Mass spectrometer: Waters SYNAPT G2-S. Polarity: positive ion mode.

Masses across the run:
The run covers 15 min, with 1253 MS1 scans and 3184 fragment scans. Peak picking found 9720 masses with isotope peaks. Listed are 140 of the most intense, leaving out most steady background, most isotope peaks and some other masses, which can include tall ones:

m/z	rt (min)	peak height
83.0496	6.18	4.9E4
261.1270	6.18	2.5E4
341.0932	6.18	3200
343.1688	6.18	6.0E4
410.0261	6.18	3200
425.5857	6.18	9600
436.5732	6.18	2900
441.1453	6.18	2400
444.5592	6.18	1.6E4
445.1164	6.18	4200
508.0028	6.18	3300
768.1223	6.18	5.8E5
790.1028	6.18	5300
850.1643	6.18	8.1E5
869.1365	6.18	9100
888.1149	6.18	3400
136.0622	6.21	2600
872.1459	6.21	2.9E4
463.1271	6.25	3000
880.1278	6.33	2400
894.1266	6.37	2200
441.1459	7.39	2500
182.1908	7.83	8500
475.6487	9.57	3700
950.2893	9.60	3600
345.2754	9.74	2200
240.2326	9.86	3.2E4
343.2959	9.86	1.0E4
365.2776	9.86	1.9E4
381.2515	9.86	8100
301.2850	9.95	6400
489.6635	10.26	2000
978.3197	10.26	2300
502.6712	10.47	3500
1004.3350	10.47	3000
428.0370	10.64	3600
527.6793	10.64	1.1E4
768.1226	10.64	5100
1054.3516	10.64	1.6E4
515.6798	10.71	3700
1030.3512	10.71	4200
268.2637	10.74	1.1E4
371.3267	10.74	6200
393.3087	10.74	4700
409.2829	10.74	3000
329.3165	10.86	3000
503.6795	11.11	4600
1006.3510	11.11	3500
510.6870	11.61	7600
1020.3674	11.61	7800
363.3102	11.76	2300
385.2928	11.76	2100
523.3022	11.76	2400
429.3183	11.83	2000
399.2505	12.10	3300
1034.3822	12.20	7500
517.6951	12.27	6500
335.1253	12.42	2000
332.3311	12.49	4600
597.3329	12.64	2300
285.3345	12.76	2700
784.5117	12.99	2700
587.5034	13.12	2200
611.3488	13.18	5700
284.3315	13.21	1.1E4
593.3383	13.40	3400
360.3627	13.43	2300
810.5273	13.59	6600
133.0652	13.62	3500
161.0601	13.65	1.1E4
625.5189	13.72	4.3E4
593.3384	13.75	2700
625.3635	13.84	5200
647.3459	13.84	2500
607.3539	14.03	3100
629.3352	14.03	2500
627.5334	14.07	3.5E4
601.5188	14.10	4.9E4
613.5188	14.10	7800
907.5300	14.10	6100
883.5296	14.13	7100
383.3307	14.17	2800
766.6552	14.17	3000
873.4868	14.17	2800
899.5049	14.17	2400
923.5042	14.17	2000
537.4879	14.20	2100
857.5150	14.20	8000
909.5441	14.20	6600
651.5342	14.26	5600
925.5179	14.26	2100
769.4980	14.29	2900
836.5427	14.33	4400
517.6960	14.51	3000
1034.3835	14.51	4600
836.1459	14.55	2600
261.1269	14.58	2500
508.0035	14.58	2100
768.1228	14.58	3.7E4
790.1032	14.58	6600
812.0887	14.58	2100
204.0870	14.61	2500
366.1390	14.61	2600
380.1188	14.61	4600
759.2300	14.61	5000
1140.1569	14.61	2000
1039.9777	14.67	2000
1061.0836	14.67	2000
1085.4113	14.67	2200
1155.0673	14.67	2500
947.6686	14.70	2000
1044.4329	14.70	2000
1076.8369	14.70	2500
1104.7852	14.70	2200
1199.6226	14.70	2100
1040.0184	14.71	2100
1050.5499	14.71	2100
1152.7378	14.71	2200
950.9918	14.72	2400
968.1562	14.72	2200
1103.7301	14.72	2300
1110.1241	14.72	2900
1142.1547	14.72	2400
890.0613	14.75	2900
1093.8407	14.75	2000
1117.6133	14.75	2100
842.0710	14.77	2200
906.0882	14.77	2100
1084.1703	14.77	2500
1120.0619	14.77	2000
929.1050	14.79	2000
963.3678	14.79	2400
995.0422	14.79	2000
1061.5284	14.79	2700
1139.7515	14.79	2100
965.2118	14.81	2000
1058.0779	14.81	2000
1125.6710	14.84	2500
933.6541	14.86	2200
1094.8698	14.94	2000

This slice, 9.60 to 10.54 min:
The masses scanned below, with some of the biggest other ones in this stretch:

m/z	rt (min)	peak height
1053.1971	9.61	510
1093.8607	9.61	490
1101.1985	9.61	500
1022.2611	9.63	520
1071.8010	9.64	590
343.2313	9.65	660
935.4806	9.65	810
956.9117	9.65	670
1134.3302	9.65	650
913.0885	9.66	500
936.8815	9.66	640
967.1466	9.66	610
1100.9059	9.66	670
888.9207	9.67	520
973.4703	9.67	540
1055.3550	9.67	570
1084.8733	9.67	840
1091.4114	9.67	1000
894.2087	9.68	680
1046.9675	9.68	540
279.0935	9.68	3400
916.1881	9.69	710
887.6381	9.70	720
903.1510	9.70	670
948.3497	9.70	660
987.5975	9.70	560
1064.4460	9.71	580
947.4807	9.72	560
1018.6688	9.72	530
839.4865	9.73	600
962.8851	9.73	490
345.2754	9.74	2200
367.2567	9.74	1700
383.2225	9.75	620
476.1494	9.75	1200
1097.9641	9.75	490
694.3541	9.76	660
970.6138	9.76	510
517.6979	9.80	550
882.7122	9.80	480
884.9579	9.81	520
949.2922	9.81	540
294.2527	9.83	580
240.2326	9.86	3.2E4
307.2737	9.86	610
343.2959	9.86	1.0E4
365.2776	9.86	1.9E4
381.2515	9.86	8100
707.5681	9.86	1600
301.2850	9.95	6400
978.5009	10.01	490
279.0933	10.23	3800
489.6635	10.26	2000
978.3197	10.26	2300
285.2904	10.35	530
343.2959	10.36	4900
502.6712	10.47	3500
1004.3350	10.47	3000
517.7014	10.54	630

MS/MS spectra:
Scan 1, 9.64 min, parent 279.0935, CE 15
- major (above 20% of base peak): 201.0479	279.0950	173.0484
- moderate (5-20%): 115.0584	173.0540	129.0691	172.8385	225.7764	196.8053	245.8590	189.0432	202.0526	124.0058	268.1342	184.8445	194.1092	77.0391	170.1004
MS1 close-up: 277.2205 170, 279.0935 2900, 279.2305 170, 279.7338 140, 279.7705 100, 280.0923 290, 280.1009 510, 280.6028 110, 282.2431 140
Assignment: Tentatively Triphenylphosphine oxide, O=P(c1ccccc1)(c1ccccc1)c1ccccc1 (C18H15OP, [M+H]+). Confidence 0.62.
Peak formulas, by exact mass:
279.0950: precursor
201.0479: C12H10OP+ (loss of C6H6)
Ranked candidates for C18H15OP [M+H]+:
Triphenylphosphine oxide, O=P(c1ccccc1)(c1ccccc1)c1ccccc1, p=0.62
something else, p=0.38

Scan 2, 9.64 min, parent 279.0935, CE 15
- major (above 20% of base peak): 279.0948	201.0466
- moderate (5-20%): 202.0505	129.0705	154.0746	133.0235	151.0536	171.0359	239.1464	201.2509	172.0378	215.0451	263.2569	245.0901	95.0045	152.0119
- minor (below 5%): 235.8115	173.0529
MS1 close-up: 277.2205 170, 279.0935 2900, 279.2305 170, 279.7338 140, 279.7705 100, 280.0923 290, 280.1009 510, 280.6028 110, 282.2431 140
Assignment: C18H16OP+; most likely C18H15OP as [M+H]+. No structure assigned. Confidence 0.93. Class: Benzene and substituted derivatives. A better scan would help confirm this.
Peak formulas, by exact mass:
279.0948: precursor
201.0466: C12H10OP+ (loss of C6H6)
Ranked candidates for C18H15OP [M+H]+:
Triphenylphosphine oxide, O=P(c1ccccc1)(c1ccccc1)c1ccccc1, p=0.10
something else, p=0.90

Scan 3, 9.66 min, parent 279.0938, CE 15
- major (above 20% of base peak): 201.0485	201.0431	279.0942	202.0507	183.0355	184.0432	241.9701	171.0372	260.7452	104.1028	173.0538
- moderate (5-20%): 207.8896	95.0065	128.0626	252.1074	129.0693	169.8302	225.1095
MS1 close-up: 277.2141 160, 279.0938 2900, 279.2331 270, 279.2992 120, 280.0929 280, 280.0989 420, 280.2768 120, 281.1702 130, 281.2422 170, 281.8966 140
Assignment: Best ion formula, uncertain: C18H16OP+. Much of the strong signal is not assigned to this ion.

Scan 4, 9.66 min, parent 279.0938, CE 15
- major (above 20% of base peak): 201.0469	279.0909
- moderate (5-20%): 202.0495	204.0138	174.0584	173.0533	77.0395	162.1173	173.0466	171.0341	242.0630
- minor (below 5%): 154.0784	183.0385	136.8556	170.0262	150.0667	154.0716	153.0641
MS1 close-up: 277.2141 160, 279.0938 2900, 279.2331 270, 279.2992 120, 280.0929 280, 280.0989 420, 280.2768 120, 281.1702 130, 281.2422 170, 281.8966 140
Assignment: C18H16OP+; most likely C18H15OP as [M+H]+. No structure assigned. Confidence 0.93. Class: Benzene and substituted derivatives. A better scan would help confirm this.
Peak formulas, by exact mass:
279.0909: precursor
201.0469: C12H10OP+ (loss of C6H6)
Ranked candidates for C18H15OP [M+H]+:
Triphenylphosphine oxide, O=P(c1ccccc1)(c1ccccc1)c1ccccc1, p=0.10
something else, p=0.90

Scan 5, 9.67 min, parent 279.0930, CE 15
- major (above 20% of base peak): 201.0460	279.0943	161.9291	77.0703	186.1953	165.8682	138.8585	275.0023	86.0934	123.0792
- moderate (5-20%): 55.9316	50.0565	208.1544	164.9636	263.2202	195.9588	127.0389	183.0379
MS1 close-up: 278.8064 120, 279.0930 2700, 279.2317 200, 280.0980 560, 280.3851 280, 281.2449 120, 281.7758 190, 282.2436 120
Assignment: Tentatively Triphenylphosphine oxide, O=P(c1ccccc1)(c1ccccc1)c1ccccc1 (C18H15OP, [M+H]+). Much of the strong signal is not assigned to this ion.

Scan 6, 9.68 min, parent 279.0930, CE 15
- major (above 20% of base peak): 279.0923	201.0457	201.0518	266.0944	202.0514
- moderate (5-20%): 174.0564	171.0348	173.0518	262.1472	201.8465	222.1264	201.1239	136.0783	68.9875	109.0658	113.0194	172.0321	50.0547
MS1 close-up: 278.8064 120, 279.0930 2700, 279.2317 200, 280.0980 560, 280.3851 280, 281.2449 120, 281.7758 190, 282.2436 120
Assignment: Tentatively Triphenylphosphine oxide, O=P(c1ccccc1)(c1ccccc1)c1ccccc1 (C18H15OP, [M+H]+). Confidence 0.62. Class: Benzene and substituted derivatives.
Peak formulas, by exact mass:
279.0923: precursor
201.0457: C12H10OP+ (loss of C6H6)
Ranked candidates for C18H15OP [M+H]+:
Triphenylphosphine oxide, O=P(c1ccccc1)(c1ccccc1)c1ccccc1, p=0.62
something else, p=0.38

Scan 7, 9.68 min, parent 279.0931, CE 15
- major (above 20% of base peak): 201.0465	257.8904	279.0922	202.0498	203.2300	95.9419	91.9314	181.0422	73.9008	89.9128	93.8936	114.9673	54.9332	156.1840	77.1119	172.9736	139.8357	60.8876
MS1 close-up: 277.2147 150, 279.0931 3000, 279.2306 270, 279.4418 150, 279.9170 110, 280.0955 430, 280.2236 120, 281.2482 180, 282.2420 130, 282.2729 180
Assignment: Tentatively Triphenylphosphine oxide, O=P(c1ccccc1)(c1ccccc1)c1ccccc1 (C18H15OP, [M+H]+). Much of the strong signal is not assigned to this ion.

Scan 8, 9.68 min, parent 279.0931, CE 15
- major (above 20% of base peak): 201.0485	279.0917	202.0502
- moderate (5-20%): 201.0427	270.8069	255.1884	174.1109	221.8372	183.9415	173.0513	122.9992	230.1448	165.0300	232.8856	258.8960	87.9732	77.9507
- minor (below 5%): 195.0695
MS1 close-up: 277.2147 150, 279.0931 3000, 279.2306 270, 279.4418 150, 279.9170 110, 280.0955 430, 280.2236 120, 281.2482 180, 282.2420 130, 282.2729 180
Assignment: Composition C18H16OP+; not identified further. A better scan would help confirm this. Much of the strong signal is not assigned to this ion.

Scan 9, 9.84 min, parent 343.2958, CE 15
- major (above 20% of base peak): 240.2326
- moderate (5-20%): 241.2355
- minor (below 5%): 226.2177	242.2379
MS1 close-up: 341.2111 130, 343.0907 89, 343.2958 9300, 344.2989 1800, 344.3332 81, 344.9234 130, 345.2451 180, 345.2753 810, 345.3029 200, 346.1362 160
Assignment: Composition C19H39N2O3+; not identified further. Confidence 1.00. Class: Carboxylic acids and derivatives.
Peak formulas, by exact mass:
240.2326: C15H30NO+

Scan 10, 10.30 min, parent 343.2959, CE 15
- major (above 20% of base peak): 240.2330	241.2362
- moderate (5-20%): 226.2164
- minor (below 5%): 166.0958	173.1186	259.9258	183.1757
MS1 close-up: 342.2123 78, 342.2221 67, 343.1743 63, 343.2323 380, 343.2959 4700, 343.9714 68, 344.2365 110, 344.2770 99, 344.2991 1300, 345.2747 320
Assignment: Composition C19H39N2O3+; not identified further. Confidence 1.00.
Peak formulas, by exact mass:
240.2330: C15H30NO+
226.2164: C14H28NO+

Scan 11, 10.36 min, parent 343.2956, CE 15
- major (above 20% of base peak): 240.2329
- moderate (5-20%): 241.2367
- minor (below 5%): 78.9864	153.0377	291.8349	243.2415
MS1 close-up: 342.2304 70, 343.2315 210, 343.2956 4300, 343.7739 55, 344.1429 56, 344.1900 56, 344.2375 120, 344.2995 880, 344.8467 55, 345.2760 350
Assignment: Composition C19H39N2O3+; not identified further. Confidence 1.00. Class: Carboxylic acids and derivatives.
Peak formulas, by exact mass:
240.2329: C15H30NO+

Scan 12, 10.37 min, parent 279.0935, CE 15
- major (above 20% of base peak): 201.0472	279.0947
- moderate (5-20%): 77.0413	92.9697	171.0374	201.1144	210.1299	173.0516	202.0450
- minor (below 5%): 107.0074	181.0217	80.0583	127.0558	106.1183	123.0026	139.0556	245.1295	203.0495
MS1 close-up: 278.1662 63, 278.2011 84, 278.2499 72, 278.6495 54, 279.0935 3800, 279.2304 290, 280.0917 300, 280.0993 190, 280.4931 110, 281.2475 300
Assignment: C18H15OP, seen as [M+H]+; assigned to Triphenylphosphine oxide, O=P(c1ccccc1)(c1ccccc1)c1ccccc1. Confidence 1.00. Class: Benzene and substituted derivatives.
Peak formulas, by exact mass:
279.0947: precursor
201.0472: C12H10OP+ from *P(=O)(c1ccccc1)c1ccccc1
Ranked candidates for C18H15OP [M+H]+:
Triphenylphosphine oxide, O=P(c1ccccc1)(c1ccccc1)c1ccccc1, p=1.00
something else, p=0.00

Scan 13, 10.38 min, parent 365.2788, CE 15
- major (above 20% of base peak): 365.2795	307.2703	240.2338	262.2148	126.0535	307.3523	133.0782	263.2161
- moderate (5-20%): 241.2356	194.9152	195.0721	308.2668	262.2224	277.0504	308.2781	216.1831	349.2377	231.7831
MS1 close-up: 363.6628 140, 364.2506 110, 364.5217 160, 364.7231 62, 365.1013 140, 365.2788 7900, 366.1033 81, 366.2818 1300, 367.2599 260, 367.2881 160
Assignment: This mass peaks at the same time as that of scan 9, and together they fit one molecule, C19H38N2O3, as [M+H]+ there and [M+Na]+ here. Lauramidopropyl betaine, CCCCCCCCCCCC(=O)NCCC[N+](C)(C)CC(=O)[O-] or a close isomer (C19H38N2O3, [M+Na]+). Confidence 0.92. Class: Carboxylic acids and derivatives.
Peak formulas, by exact mass:
365.2795: precursor
240.2338: C15H30NO+
195.0721: C7H12N2NaO3+

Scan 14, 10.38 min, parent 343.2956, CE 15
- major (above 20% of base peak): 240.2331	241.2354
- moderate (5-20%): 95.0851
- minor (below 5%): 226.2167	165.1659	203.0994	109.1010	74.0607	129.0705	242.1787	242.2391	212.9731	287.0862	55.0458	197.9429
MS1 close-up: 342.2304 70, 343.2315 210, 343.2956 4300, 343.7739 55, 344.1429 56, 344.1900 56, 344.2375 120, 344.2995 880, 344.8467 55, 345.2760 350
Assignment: Composition C19H39N2O3+; not identified further. Confidence 1.00. Class: Carboxylic acids and derivatives.
Peak formulas, by exact mass:
240.2331: C15H30NO+
226.2167: C14H28NO+
95.0851: C7H11+

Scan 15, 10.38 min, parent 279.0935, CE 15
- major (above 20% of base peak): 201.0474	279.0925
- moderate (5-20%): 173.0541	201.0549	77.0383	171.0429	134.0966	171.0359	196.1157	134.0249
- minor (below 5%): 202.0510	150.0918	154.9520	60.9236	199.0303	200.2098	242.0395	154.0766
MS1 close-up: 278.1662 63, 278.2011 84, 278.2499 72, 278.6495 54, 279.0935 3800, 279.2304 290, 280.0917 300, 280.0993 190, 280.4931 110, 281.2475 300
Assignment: C18H15OP, seen as [M+H]+; assigned to Triphenylphosphine oxide, O=P(c1ccccc1)(c1ccccc1)c1ccccc1. Confidence 0.98. Class: Benzene and substituted derivatives.
Peak formulas, by exact mass:
279.0925: precursor
201.0474: C12H10OP+ from *P(=O)(c1ccccc1)c1ccccc1
Ranked candidates for C18H15OP [M+H]+:
Triphenylphosphine oxide, O=P(c1ccccc1)(c1ccccc1)c1ccccc1, p=0.98
something else, p=0.02

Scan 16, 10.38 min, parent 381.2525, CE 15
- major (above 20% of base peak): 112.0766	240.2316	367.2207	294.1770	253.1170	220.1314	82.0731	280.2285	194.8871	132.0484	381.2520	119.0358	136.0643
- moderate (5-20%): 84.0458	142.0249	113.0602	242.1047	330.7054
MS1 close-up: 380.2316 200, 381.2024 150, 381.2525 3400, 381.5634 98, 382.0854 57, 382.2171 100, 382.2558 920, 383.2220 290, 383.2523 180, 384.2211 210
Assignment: Comes out with scan 13, and the two masses fit one molecule, C19H38N2O3, as [M+Na]+ there and [M+K]+ here. [M+K]+ of C19H38N2O3; a weak lead is Lauramidopropyl betaine, CCCCCCCCCCCC(=O)NCCC[N+](C)(C)CC(=O)[O-] or something close to it. Another ion of the same compound would help confirm this. Confidence 0.58.
Peak formulas, by exact mass:
381.2520: precursor
280.2285: C17H30NO2+
253.1170: C12H22KO3+
240.2316: C15H30NO+
142.0249: C4H9KNO2+
113.0602: C6H9O2+
112.0766: C6H10NO+
84.0458: C4H6NO+

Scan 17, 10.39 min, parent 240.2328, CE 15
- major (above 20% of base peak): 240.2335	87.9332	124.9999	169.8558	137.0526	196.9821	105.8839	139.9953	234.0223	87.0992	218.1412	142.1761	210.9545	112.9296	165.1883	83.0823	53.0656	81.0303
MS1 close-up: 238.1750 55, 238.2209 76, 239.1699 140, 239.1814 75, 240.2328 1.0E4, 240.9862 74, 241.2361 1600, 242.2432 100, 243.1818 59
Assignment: Comes out with scan 13, whose fragments include this mass, so it may be a piece broken off in the ion source. Without that clue: Best ion formula, uncertain: C15H30NO+. A better scan would help confirm this. Much of the strong signal is not assigned to this ion.

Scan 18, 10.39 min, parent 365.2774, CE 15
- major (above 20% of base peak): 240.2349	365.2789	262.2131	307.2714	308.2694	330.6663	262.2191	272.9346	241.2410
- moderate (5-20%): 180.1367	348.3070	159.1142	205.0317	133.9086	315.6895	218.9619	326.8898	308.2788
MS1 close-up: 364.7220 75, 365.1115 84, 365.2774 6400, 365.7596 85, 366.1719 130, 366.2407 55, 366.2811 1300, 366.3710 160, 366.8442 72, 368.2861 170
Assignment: This mass peaks at the same time as that of scan 9, and together they fit one molecule, C19H38N2O3, as [M+H]+ there and [M+Na]+ here. So this ion is probably C19H38N2NaO3+.

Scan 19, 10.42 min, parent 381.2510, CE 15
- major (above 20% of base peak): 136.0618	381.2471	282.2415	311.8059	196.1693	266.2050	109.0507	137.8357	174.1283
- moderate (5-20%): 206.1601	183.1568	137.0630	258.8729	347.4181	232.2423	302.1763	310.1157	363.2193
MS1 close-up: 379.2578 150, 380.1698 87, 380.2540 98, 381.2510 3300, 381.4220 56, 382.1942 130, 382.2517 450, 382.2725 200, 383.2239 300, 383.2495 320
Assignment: Elutes with scan 13, and the two masses fit one molecule, C19H38N2O3, as [M+Na]+ there and [M+K]+ here. So this ion is probably C19H38KN2O3+.

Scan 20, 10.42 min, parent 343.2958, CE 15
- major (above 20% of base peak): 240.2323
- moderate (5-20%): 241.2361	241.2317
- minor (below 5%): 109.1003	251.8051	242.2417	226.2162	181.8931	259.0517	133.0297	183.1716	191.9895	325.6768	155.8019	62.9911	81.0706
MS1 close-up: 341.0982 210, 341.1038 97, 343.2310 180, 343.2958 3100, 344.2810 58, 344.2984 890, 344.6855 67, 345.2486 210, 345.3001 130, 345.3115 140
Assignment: Composition C19H39N2O3+; not identified further. A better scan would help confirm this. Confidence 0.98.
Peak formulas, by exact mass:
240.2323: C15H30NO+
109.1003: C8H13+

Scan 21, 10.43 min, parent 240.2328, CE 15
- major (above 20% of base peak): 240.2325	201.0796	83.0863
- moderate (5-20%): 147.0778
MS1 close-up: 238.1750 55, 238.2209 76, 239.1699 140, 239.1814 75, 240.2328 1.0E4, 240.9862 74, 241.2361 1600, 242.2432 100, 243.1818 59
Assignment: Comes out with scan 13, whose fragments include this mass, so it may be a piece formed before the scan. Without that clue: Composition C15H30NO+; not identified further. Possibly formed in the source.

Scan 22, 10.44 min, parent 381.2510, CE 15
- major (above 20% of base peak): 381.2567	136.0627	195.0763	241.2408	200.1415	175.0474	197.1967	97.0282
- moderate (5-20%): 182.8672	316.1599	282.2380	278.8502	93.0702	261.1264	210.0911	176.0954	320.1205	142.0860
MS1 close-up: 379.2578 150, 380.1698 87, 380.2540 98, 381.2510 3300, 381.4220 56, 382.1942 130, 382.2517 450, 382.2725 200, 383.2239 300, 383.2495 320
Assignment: Elutes with scan 13, and the two masses fit one molecule, C19H38N2O3, as [M+Na]+ there and [M+K]+ here. From this scan alone: Unknown.

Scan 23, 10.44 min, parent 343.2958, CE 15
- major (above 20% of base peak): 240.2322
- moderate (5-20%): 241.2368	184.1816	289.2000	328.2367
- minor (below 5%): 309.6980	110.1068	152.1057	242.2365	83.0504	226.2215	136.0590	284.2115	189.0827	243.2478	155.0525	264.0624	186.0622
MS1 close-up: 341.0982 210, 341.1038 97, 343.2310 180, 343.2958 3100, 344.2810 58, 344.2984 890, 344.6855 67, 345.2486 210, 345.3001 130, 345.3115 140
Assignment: Composition C19H39N2O3+; not identified further. Confidence 1.00. Class: Carboxylic acids and derivatives.
Peak formulas, by exact mass:
240.2322: C15H30NO+

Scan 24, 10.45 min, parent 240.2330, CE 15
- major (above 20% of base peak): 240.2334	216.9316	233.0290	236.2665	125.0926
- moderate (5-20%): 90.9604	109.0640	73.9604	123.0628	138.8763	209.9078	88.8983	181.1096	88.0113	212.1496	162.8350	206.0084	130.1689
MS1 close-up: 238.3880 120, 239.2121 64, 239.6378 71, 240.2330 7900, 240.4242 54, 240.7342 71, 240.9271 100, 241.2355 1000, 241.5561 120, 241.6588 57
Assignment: Comes out with scan 13, which has this ion among its fragments, so it may be a piece broken off in the ion source. Going by this scan only: Best ion formula, uncertain: C15H30NO+. A better scan would help confirm this. Much of the strong signal is not assigned to this ion.

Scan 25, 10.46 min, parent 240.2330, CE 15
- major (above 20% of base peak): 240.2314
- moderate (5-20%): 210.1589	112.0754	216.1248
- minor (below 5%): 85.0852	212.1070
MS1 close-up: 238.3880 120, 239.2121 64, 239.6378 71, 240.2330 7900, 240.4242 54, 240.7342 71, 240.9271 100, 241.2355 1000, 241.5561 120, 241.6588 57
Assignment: Comes out with scan 13, whose fragments include this mass, so it may be a piece broken off in the ion source. From this scan alone: Best ion formula, uncertain: C15H30NO+. A better scan would help confirm this.

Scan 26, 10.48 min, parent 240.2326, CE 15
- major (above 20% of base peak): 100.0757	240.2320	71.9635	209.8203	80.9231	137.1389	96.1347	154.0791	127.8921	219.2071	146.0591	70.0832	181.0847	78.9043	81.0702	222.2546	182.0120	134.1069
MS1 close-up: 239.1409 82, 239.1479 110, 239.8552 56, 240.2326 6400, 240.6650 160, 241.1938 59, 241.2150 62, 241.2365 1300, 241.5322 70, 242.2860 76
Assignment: Comes out with scan 13, whose fragments include this mass, so it may be a piece formed before the scan. Going by this scan only: Best ion formula, uncertain: C15H30NO+. A better scan would help confirm this. Much of the strong signal is not assigned to this ion.

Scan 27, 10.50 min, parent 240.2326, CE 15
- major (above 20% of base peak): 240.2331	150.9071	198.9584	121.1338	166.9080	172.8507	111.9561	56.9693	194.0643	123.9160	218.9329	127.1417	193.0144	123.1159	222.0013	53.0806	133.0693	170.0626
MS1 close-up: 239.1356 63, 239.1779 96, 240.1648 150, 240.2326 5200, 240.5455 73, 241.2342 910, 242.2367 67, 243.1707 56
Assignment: Elutes with scan 13, which has this ion among its fragments, so it may be a piece formed before the scan. Going by this scan only: Best ion formula, uncertain: C15H30NO+. A better scan would help confirm this. Much of the strong signal is not assigned to this ion.

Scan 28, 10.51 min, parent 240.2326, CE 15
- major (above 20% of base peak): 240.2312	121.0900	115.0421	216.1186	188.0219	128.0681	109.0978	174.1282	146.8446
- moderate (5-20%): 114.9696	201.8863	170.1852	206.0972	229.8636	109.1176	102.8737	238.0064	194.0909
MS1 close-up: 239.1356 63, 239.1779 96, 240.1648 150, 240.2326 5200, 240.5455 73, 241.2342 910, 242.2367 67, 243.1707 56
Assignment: Comes out with scan 13, whose fragments include this mass, so it may be a piece formed before the scan. Going by this scan only: Best ion formula, uncertain: C15H30NO+. A better scan would help confirm this. Much of the strong signal is not assigned to this ion.

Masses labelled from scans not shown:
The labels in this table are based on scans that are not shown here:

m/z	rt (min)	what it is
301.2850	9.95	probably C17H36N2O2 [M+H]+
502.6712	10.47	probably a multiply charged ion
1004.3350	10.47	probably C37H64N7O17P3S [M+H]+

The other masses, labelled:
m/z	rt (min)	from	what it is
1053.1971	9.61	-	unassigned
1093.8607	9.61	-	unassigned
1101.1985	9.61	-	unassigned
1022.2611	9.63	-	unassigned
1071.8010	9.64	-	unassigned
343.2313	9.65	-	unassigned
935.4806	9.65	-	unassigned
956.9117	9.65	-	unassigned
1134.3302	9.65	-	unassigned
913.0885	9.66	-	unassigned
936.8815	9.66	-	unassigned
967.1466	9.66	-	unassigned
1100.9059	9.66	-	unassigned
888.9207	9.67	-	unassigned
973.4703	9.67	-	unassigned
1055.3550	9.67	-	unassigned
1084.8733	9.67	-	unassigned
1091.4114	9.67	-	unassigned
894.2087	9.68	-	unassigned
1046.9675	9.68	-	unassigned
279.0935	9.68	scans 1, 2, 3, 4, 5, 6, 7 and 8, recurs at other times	tentatively Triphenylphosphine oxide, C18H15OP [M+H]+, usually a lab contaminant (perhaps background, or a peak's tail)
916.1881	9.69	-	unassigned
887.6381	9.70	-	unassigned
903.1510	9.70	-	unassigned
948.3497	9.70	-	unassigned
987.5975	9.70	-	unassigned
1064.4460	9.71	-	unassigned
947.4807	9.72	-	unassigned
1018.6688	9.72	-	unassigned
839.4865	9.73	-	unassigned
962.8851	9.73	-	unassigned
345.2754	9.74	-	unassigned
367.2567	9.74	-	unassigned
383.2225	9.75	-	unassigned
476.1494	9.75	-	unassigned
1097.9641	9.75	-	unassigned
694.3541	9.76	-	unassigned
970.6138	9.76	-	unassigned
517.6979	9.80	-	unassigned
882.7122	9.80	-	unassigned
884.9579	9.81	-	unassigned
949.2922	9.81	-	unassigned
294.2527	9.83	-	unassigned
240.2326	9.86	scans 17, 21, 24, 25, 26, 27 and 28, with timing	C15H30NO+, probably an in-source fragment of the molecule that gives 365.2776 (Lauramidopropyl betaine or an isomer), usually a lab contaminant
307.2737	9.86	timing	probably [M+H-2H2O]+ of the molecule that gives 365.2776 (Lauramidopropyl betaine or an isomer), usually a lab contaminant
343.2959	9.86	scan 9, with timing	probably [M+H]+ of the molecule that gives 365.2776 (Lauramidopropyl betaine or an isomer), usually a lab contaminant
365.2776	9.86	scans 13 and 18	Lauramidopropyl betaine or an isomer, C19H38N2O3 [M+Na]+, usually a lab contaminant
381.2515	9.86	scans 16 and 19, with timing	probably [M+K]+ of the molecule that gives 365.2776 (Lauramidopropyl betaine or an isomer), usually a lab contaminant
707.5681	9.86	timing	probably [2M+Na]+ of the molecule that gives 365.2776 (Lauramidopropyl betaine or an isomer), usually a lab contaminant
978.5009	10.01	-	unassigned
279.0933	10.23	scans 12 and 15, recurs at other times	Triphenylphosphine oxide, C18H15OP [M+H]+, usually a lab contaminant (perhaps background, or a peak's tail)
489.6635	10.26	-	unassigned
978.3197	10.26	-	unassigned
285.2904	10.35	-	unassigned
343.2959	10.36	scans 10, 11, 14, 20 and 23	C19H39N2O3+
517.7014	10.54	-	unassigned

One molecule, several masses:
- At 9.86 min, 6 masses probably come from one molecule, Lauramidopropyl betaine or an isomer (C19H38N2O3), usually a lab contaminant: 365.2776 [M+Na]+, 343.2959 [M+H]+, 381.2515 [M+K]+, 307.2737 [M+H-2H2O]+, 707.5681 [2M+Na]+ and 240.2326 fragment.